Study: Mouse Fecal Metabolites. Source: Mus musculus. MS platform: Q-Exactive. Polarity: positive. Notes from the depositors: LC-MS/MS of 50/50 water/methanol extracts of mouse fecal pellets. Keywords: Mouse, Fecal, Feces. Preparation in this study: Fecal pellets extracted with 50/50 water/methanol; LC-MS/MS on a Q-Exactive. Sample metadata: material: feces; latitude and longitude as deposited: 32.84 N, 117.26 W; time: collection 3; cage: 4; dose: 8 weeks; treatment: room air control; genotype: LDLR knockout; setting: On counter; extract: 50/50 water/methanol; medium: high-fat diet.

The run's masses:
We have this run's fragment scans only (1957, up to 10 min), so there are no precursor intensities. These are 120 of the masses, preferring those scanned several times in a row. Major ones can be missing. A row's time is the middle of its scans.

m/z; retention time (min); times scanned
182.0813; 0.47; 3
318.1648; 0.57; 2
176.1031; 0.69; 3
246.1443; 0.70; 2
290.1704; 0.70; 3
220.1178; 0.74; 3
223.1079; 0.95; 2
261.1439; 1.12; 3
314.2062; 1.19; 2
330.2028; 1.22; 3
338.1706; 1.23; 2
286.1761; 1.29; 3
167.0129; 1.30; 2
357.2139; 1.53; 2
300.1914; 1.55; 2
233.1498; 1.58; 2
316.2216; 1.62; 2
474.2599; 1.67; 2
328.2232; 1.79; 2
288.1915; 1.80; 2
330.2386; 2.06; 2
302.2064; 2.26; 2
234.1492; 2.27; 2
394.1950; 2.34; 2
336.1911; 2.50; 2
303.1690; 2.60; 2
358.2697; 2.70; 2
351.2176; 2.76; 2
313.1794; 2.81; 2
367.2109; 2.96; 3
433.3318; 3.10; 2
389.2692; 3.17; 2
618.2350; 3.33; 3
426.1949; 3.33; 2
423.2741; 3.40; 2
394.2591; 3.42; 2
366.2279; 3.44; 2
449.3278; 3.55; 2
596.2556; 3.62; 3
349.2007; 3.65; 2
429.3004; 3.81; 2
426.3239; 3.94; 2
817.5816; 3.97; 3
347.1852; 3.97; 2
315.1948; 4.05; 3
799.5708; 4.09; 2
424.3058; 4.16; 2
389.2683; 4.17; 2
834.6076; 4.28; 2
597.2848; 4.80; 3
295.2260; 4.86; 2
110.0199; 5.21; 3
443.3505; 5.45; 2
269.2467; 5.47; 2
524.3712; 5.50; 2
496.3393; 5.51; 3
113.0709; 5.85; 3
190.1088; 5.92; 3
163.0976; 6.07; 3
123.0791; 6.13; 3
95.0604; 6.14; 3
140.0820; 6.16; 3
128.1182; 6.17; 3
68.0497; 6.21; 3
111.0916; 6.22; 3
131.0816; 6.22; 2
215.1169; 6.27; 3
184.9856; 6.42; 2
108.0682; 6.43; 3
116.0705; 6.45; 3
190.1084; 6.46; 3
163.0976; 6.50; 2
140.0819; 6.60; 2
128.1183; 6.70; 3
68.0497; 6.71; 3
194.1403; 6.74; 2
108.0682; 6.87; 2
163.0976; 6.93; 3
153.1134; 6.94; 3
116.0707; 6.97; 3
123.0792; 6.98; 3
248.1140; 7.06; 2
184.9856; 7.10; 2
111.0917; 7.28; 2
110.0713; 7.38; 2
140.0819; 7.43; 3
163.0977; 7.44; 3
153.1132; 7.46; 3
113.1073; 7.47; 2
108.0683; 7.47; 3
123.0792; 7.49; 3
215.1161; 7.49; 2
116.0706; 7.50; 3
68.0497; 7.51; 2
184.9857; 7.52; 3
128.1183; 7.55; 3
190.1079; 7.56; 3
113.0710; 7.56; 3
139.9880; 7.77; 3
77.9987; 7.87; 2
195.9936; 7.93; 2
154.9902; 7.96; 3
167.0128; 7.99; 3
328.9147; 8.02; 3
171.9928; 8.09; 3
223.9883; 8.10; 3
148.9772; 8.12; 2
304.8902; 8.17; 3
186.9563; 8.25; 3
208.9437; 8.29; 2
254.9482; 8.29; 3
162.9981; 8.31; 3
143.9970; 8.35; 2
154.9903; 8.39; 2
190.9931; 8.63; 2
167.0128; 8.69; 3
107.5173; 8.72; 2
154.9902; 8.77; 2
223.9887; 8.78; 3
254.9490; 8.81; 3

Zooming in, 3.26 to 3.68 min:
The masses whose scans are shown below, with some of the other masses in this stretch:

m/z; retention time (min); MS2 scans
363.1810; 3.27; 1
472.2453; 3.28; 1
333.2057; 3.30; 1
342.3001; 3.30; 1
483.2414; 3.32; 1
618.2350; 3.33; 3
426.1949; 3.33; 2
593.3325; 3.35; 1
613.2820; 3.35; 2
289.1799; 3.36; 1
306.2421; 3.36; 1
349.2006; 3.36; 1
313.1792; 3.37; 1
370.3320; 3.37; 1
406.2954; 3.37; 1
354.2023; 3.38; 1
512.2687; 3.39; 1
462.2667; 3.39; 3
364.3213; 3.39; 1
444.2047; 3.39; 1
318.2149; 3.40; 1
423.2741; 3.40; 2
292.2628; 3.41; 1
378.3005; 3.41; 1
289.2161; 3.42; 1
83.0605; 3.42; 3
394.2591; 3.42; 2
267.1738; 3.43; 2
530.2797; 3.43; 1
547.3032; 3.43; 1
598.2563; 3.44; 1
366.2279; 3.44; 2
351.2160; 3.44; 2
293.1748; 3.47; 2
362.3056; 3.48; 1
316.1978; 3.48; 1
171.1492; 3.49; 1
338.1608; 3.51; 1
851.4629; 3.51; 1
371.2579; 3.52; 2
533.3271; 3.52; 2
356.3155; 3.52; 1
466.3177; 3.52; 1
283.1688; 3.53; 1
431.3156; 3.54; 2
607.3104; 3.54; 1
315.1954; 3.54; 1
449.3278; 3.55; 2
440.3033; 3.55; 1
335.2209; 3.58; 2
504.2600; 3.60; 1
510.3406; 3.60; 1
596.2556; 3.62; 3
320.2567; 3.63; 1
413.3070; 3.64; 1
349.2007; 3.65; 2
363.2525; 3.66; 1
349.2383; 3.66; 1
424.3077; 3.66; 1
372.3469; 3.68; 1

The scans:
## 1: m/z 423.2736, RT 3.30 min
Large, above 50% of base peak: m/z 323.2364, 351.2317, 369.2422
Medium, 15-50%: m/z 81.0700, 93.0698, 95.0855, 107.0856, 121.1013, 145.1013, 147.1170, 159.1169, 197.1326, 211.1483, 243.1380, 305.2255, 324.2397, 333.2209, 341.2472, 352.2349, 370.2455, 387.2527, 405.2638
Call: Mass differences fit H2O to 405.2638, 2 H2O to 387.2527, 3 H2O to 369.2422. Fragments with one fitting formula: 159.1169 C12H15+, 147.1170 C11H15+, 145.1013 C11H13+, 121.1013 C9H13+, 107.0856 C8H11+, 95.0855 C7H11+, 93.0698 C7H9+, 81.0700 C6H9+.

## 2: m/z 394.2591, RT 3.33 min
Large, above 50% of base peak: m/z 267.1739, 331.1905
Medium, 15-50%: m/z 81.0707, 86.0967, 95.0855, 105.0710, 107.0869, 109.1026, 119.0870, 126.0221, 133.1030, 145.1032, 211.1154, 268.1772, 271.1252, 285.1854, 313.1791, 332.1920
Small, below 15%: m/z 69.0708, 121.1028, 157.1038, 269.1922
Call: Ion formula probably C22H36NO5+.
Fragment ions: 331.1905: C20H27O4+; 313.1791: C20H25O3+; 285.1854: C19H25O2+; 269.1922: C19H25O+; 267.1739: C19H23O+; 107.0869: C8H11+; 105.0710: C8H9+; 95.0855: C7H11+; 81.0707: C6H9+; 69.0708: C5H9+

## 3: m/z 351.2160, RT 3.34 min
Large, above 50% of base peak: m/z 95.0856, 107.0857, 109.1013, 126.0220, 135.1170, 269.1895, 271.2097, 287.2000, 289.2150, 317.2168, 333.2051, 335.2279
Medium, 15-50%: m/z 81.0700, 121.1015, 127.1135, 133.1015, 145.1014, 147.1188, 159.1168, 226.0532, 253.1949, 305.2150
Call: Ion C20H31O5+, likely [M+H]+ of C20H30O5; structure open. A better scan would help confirm this.
Fragment ions: 333.2051: C20H29O4+ loss of H2O; 289.2150: C19H29O2+ loss of CH2O3; 287.2000: C19H27O2+ loss of CH2O2 + H2O; 269.1895: C19H25O+; 253.1949: C19H25+; 159.1168: C12H15+; 145.1014: C11H13+; 135.1170: C10H15+; 133.1015: C10H13+; 121.1015: C9H13+; 109.1013: C8H13+; 107.0857: C8H11+; 95.0856: C7H11+; 81.0700: C6H9+

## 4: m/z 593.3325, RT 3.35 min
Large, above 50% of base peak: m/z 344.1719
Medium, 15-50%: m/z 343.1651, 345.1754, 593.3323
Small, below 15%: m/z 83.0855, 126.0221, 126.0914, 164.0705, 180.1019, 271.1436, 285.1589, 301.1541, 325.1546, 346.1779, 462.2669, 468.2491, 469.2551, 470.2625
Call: Ion C33H45N4O6+, likely [M+H]+ of C33H44N4O6; structure open. Likely class: Tetrapyrroles and derivatives.
Fragment ions: 593.3323: C33H45N4O6+ precursor; 469.2551: C28H37O6+; 468.2491: C26H34N3O5+; 343.1651: C19H23N2O4+; 285.1589: C17H21N2O2+
Candidates for C33H44N4O6 [M+H]+, with the chance of each: CCC1=C(C)C(Cc2[nH]c(C=C3N=C(CC4NC(=O)C(C)C4CC)C(C)=C3CCC(=O)O)c(CCC(=O)O)c2C)NC1=O (in silico): 0.16; none of these: 0.84

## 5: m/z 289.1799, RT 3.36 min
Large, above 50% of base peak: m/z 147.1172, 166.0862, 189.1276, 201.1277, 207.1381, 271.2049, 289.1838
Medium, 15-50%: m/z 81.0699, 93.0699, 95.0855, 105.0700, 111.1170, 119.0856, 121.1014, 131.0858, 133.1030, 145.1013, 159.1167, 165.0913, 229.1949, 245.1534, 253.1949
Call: Fragments with one fitting formula: 159.1167 C12H15+, 147.1172 C11H15+, 145.1013 C11H13+, 131.0858 C10H11+, 121.1014 C9H13+, 119.0856 C9H11+, 111.1170 C8H15+, 105.0700 C8H9+, 95.0855 C7H11+, 93.0699 C7H9+, 81.0699 C6H9+. Formula candidates: C18H25O3+ 0.37.

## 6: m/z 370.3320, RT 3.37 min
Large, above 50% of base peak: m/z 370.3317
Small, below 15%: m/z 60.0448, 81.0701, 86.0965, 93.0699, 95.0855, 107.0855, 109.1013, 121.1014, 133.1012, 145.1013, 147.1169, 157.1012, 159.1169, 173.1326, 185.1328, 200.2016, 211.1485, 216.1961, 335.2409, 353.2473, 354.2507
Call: The ion is C22H44NO3+. A better scan would help confirm this.
Fragment ions: 370.3317: C22H44NO3+ precursor; 216.1961: C12H26NO2+; 200.2016: C12H26NO+; 185.1328: C14H17+; 173.1326: C13H17+; 159.1169: C12H15+; 157.1012: C12H13+; 147.1169: C11H15+; 145.1013: C11H13+; 133.1012: C10H13+; 121.1014: C9H13+; 109.1013: C8H13+; 107.0855: C8H11+; 95.0855: C7H11+; 93.0699: C7H9+; 86.0965: C5H12N+; 81.0701: C6H9+; 60.0448: C2H6NO+

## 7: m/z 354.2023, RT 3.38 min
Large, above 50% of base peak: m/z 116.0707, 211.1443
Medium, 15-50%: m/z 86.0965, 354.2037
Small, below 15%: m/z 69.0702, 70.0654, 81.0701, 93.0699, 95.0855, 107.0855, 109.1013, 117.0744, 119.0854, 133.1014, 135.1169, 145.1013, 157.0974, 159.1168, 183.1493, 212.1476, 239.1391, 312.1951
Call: Ion C17H28N3O5+, likely [M+H]+ of C17H27N3O5; structure open.
Fragment ions: 354.2037: C17H28N3O5+ precursor; 211.1443: C11H19N2O2+; 183.1493: C10H19N2O+; 157.0974: C7H13N2O2+; 135.1169: C10H15+; 116.0707: C5H10NO2+; 86.0965: C5H12N+; 70.0654: C4H8N+

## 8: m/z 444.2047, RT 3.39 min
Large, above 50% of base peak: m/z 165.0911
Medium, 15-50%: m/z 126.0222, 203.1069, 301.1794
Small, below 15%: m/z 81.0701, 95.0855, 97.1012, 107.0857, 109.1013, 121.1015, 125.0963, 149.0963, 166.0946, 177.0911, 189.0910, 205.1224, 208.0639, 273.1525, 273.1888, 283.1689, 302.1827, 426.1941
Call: Mass differences fit H2O to 426.1941. Fragments with one fitting formula: 109.1013 C8H13+, 97.1012 C7H13+.

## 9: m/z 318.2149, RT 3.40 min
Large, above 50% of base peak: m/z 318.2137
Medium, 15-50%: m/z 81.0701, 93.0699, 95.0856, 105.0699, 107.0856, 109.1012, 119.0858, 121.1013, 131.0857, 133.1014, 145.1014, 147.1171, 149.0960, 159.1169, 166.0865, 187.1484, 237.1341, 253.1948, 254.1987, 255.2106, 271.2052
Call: The ion is C20H29O3+. What was isolated is the M+1 isotope of that ion.

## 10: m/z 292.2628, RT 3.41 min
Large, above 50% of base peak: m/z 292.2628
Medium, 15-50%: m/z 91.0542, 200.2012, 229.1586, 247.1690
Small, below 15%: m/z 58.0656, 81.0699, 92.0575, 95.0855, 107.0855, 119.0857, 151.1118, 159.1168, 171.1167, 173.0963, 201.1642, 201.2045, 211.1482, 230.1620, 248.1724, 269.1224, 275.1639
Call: Ion C19H34NO+, likely [M]+ of C19H34NO; structure open.
Fragment ions: 292.2628: C19H34NO+ precursor; 200.2012: C12H26NO+ loss of C7H8; 159.1168: C12H15+; 151.1118: C10H15O+; 119.0857: C9H11+; 107.0855: C8H11+; 95.0855: C7H11+; 91.0542: C7H7+; 81.0699: C6H9+; 58.0656: C3H8N+
Candidates for C19H34NO [M]+, with the chance of each: C[N+](C)(CCCCCCCCCCO)Cc1ccccc1 (in silico): 0.17; none of these: 0.83

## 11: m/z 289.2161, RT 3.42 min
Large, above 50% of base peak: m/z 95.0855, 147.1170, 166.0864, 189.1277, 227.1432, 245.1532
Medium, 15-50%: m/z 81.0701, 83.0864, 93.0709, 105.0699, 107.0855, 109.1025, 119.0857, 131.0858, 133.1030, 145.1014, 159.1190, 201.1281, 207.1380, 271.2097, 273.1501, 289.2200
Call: Ion formula probably C19H29O2+. A better scan would help confirm this.
Fragment ions: 245.1532: C16H21O2+ loss of C3H8; 227.1432: C16H19O+; 207.1380: C13H19O2+ loss of C6H10; 201.1281: C14H17O+ loss of C5H12O; 189.1277: C13H17O+; 147.1170: C11H15+; 145.1014: C11H13+; 131.0858: C10H11+; 119.0857: C9H11+; 109.1025: C8H13+; 107.0855: C8H11+; 105.0699: C8H9+; 95.0855: C7H11+; 93.0709: C7H9+; 83.0864: C6H11+; 81.0701: C6H9+

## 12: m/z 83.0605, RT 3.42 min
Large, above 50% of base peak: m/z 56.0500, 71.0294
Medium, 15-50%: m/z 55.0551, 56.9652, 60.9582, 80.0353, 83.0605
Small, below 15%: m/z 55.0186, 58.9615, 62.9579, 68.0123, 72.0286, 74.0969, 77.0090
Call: The ion is C4H7N2+. A better scan would help confirm this. Much of the strong signal is not assigned to this ion.

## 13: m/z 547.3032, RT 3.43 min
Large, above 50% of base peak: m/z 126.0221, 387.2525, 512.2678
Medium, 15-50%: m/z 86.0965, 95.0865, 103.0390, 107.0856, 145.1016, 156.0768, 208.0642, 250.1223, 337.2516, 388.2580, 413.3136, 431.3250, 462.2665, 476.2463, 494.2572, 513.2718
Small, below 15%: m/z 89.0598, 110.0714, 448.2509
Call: Ion formula probably C26H47N2O8S+. Another ion of the same compound would help confirm this.
Fragment ions: 512.2678: C26H42NO7S+ loss of H2O + NH3; 494.2572: C26H40NO6S+ loss of 2 H2O + NH3; 476.2463: C26H38NO5S+; 448.2509: C25H38NO4S+; 387.2525: C24H35O4+; 250.1223: C17H16NO+; 208.0642: C7H14NO4S+; 145.1016: C11H13+; 126.0221: C2H8NO3S+; 107.0856: C8H11+; 103.0390: C4H7O3+; 95.0865: C7H11+; 89.0598: C4H9O2+; 86.0965: C5H12N+

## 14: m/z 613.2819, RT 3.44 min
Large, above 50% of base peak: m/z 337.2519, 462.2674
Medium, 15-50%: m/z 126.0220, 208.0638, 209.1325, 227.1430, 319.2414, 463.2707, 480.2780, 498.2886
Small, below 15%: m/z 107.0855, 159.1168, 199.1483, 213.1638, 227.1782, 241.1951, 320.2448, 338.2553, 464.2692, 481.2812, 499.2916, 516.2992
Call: Tentatively 3-Sulfocholyltaurine, CC(CCC(=O)NCCS(=O)(=O)O)C1CCC2C3C(O)CC4CC(OS(=O)(=O)O)CCC4(C)C3CC(O)C12C or a related isomer (C26H45NO10S2, [M+NH4]+). Likely class: Steroids and steroid derivatives.
Fragment ions: 516.2992: C26H46NO7S+ loss of H3NO3S; 498.2886: C23H48NO6S2+; 241.1951: C18H25+; 227.1782: C17H23+; 227.1430: C16H19O+; 213.1638: C16H21+; 208.0638: C7H14NO4S+; 199.1483: C15H19+; 159.1168: C12H15+; 126.0220: C2H8NO3S+; 107.0855: C8H11+
Candidates for C26H45NO10S2 [M+NH4]+, with the chance of each: 3-Sulfocholyltaurine, CC(CCC(=O)NCCS(=O)(=O)O)C1CCC2C3C(O)CC4CC(OS(=O)(=O)O)CCC4(C)C3CC(O)C12C: 0.28; CC(CCC(=O)NCCS(=O)(=O)O)C1CCC2C3C(OS(=O)(=O)O)CC4CC(O)CCC4(C)C3CC(O)C12C: 0.14; CC(CCC(=O)NCCS(=O)(=O)O)C1CCC2C3C(O)CC4CC(O)CCC4(C)C3CC(OS(=O)(=O)O)C12C (in silico): 0.03; none of these: 0.55

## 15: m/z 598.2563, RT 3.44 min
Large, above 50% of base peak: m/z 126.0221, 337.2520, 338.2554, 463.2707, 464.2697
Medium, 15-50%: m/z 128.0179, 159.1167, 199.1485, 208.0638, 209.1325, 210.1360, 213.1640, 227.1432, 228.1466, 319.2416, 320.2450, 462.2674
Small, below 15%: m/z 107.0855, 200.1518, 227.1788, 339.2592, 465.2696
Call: Fragments with one fitting formula: 159.1167 C12H15+, 107.0855 C8H11+.

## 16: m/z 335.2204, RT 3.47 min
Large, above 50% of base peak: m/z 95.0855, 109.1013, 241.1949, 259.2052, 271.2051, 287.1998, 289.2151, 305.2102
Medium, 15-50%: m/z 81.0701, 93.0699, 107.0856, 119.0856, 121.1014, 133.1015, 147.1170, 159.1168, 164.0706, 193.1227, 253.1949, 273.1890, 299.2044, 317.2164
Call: Ion C20H31O4+, likely [M+H]+ of C20H30O4; structure open.
Fragment ions: 305.2102: C19H29O3+ loss of CH2O; 289.2151: C19H29O2+ loss of CH2O2; 287.1998: C19H27O2+ loss of CH4O2; 271.2051: C19H27O+ loss of CH2O2 + H2O; 259.2052: C18H27O+ loss of C2H4O3; 253.1949: C19H25+; 241.1949: C18H25+ loss of C2H6O4; 193.1227: C12H17O2+; 159.1168: C12H15+; 147.1170: C11H15+; 133.1015: C10H13+; 121.1014: C9H13+; 119.0856: C9H11+; 109.1013: C8H13+; 107.0856: C8H11+; 95.0855: C7H11+; 93.0699: C7H9+; 81.0701: C6H9+

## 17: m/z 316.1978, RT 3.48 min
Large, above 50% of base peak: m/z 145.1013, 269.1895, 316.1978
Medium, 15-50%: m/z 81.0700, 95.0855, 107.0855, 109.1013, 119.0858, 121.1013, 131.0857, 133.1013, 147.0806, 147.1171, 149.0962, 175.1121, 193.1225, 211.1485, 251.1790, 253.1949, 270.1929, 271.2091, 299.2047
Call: Ion formula probably C20H27O3+. What was isolated is the M+1 isotope of that ion.

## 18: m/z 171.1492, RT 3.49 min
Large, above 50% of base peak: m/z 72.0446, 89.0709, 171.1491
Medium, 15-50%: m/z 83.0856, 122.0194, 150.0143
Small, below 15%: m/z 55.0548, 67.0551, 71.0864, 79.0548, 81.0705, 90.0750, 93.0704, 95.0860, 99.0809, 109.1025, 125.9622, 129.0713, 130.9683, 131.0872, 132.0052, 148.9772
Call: [M+H]+ of C9H18N2O; best candidate, uncertain: 3-Cyclohexyl-1,1-dimethylurea, CN(C)C(=O)NC1CCCCC1.
Fragment ions: 171.1491: C9H19N2O+ precursor; 109.1025: C8H13+ loss of CH6N2O; 89.0709: C3H9N2O+ loss of C6H10; 83.0856: C6H11+ loss of C3H8N2O; 72.0446: C3H6NO+ loss of C6H13N; 71.0864: C5H11+; 67.0551: C5H7+; 55.0548: C4H7+
Candidates for C9H18N2O [M+H]+, with the chance of each: 3-Cyclohexyl-1,1-dimethylurea, CN(C)C(=O)NC1CCCCC1: 0.62; none of these: 0.38

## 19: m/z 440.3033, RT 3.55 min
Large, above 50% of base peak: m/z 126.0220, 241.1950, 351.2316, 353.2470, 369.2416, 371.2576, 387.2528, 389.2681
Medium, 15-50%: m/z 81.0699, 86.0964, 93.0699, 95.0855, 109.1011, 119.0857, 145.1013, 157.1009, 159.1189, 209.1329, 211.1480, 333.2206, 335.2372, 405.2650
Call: The ion is C24H42NO6+. Likely class: Steroids and steroid derivatives.
Fragment ions: 405.2650: C24H37O5+ loss of H2O + NH3; 387.2528: C24H35O4+ loss of 2 H2O + NH3; 369.2416: C24H33O3+; 351.2316: C24H31O2+; 241.1950: C18H25+; 211.1480: C16H19+; 209.1329: C16H17+; 157.1009: C12H13+; 145.1013: C11H13+; 119.0857: C9H11+; 109.1011: C8H13+; 95.0855: C7H11+; 93.0699: C7H9+; 81.0699: C6H9+

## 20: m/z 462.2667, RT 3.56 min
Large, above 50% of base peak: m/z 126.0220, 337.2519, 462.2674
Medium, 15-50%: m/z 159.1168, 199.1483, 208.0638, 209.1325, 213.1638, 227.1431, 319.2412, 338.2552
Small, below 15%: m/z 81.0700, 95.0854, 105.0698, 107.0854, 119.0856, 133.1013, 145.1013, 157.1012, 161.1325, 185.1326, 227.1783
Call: Ion formula probably C26H40NO4S+.
Fragment ions: 462.2674: C26H40NO4S+ precursor; 337.2519: C24H33O+; 319.2412: C24H31+; 227.1783: C17H23+; 227.1431: C16H19O+; 213.1638: C16H21+; 209.1325: C16H17+; 208.0638: C7H14NO4S+; 199.1483: C15H19+; 185.1326: C14H17+; 161.1325: C12H17+; 159.1168: C12H15+; 157.1012: C12H13+; 145.1013: C11H13+; 133.1013: C10H13+; 126.0220: C2H8NO3S+; 119.0856: C9H11+; 107.0854: C8H11+; 105.0698: C8H9+; 95.0854: C7H11+; 81.0700: C6H9+

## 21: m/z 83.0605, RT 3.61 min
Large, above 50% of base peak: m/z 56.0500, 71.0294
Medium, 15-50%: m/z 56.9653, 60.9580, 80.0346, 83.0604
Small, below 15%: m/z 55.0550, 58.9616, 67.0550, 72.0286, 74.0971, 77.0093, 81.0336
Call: The ion is C4H7N2+. A better scan would help confirm this. Much of the strong signal is not assigned to this ion.

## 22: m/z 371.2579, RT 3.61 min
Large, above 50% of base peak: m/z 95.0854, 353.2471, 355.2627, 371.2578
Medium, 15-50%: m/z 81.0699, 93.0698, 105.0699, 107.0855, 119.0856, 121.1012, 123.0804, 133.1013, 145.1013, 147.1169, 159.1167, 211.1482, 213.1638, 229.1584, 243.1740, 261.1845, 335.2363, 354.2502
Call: The ion is C24H35O3+. Likely class: Steroids and steroid derivatives. Possibly formed in the source.
Fragment ions: 371.2578: C24H35O3+ precursor; 353.2471: C24H33O2+ loss of H2O; 335.2363: C24H31O+ loss of 2 H2O; 261.1845: C17H25O2+; 243.1740: C17H23O+; 229.1584: C16H21O+; 213.1638: C16H21+; 211.1482: C16H19+; 159.1167: C12H15+; 147.1169: C11H15+; 145.1013: C11H13+; 133.1013: C10H13+; 123.0804: C8H11O+; 121.1012: C9H13+; 119.0856: C9H11+; 107.0855: C8H11+; 105.0699: C8H9+; 95.0854: C7H11+; 93.0698: C7H9+; 81.0699: C6H9+

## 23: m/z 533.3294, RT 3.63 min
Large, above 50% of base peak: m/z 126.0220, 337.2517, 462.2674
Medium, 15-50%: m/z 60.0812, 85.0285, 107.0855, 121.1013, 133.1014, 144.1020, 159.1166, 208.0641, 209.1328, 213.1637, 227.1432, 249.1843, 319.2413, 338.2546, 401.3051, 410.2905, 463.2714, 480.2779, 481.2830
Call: Tentatively Taurocholic acid, CC(CCC(=O)NCCS(=O)(=O)O)C1CCC2C3C(O)CC4CC(O)CCC4(C)C3CC(O)C12C or a related isomer (C26H45NO7S, [M+NH4]+). Likely class: Steroids and steroid derivatives.
Fragment ions: 480.2779: C26H42NO5S+ loss of 2 H2O + NH3; 462.2674: C26H40NO4S+; 401.3051: C23H45O3S+; 249.1843: C16H25O2+; 227.1432: C16H19O+; 213.1637: C16H21+; 208.0641: C7H14NO4S+; 159.1166: C12H15+; 144.1020: C7H14NO2+; 133.1014: C10H13+; 126.0220: C2H8NO3S+; 121.1013: C9H13+; 107.0855: C8H11+; 85.0285: C4H5O2+; 60.0812: C3H10N+

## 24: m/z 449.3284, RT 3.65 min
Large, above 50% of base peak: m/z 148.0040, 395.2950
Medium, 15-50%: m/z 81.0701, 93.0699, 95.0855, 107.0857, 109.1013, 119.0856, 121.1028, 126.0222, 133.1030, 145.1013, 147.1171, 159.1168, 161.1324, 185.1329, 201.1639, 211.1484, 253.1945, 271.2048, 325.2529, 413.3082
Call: Ion formula probably C27H45O5+.
Fragment ions: 413.3082: C27H41O3+ loss of 2 H2O; 395.2950: C27H39O2+ loss of 3 H2O; 271.2048: C19H27O+; 211.1484: C16H19+; 201.1639: C15H21+; 185.1329: C14H17+; 161.1324: C12H17+; 159.1168: C12H15+; 147.1171: C11H15+; 145.1013: C11H13+; 119.0856: C9H11+; 109.1013: C8H13+; 107.0857: C8H11+; 95.0855: C7H11+; 93.0699: C7H9+; 81.0701: C6H9+

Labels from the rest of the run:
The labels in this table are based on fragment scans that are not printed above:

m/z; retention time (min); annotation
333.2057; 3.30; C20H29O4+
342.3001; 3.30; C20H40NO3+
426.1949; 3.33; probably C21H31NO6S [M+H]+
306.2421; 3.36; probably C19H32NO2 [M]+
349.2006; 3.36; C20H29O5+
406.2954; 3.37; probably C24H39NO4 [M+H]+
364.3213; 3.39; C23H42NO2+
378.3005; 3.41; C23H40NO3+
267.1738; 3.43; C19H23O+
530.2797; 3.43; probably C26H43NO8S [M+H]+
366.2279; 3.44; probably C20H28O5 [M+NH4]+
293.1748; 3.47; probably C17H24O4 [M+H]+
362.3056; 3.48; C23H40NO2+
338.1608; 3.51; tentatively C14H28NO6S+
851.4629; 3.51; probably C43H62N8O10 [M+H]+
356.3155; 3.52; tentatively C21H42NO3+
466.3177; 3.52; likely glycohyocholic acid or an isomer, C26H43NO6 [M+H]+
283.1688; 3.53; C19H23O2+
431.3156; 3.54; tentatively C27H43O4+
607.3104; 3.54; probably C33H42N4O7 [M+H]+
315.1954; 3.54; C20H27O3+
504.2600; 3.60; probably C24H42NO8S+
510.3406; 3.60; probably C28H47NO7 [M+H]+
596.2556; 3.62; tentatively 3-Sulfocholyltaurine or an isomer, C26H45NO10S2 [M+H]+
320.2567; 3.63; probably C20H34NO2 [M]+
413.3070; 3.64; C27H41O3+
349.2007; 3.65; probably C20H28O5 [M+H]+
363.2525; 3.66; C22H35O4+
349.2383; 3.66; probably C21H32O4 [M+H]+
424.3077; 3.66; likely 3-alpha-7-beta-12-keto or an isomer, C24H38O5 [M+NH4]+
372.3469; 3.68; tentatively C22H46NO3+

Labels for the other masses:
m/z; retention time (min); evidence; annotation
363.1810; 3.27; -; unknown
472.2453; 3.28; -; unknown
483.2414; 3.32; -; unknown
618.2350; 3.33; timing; probably [M+Na]+ of the molecule that gives 613.2820 (tentatively 3-Sulfocholyltaurine or an isomer)
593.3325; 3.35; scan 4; probably C33H44N4O6 [M+H]+
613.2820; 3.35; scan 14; tentatively 3-Sulfocholyltaurine or an isomer, C26H45NO10S2 [M+NH4]+
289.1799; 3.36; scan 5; unknown
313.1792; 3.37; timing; probably [M+H-2H2O]+ of the molecule that gives 366.2279 (C20H28O5)
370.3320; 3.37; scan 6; probably C22H44NO3+
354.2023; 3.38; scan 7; probably C17H27N3O5 [M+H]+
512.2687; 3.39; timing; probably [M+H-H2O]+ of the molecule that gives 530.2797 (C26H43NO8S)
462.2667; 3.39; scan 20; tentatively C26H40NO4S+
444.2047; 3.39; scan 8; unknown
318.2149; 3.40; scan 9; perhaps an isotope peak of C20H29O3+
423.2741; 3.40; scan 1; unknown
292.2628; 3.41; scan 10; probably C19H34NO [M]+
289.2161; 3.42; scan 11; tentatively C19H29O2+
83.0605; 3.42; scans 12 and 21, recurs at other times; probably C4H7N2+ (the spectrum may be mixed) (perhaps background, or a peak's tail)
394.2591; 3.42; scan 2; tentatively C22H36NO5+
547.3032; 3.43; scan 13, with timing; probably [M+NH4]+ of the molecule that gives 530.2797 (C26H43NO8S)
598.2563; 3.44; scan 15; unknown
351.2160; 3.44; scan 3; probably C20H30O5 [M+H]+
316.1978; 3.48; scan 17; perhaps an isotope peak of C20H27O3+
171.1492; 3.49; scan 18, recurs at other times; tentatively 3-Cyclohexyl-1,1-dimethylurea, C9H18N2O [M+H]+ (perhaps background, or a peak's tail)
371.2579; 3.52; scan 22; C24H35O3+
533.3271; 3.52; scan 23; tentatively Taurocholic acid or an isomer, C26H45NO7S [M+NH4]+
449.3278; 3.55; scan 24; tentatively C27H45O5+
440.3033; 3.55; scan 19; C24H42NO6+
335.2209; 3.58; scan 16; probably C20H30O4 [M+H]+

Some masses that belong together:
- At 3.35 min, 2 masses probably come from one molecule, tentatively 3-Sulfocholyltaurine or an isomer (C26H45NO10S2): 613.2820 [M+NH4]+ and 618.2350 [M+Na]+.
- At 3.43 min, 3 masses probably come from one molecule, C26H43NO8S: 530.2797 [M+H]+, 547.3032 [M+NH4]+ and 512.2687 [M+H-H2O]+.
- At 3.44 min, 2 masses probably come from one molecule, C20H28O5: 366.2279 [M+NH4]+ and 313.1792 [M+H-2H2O]+.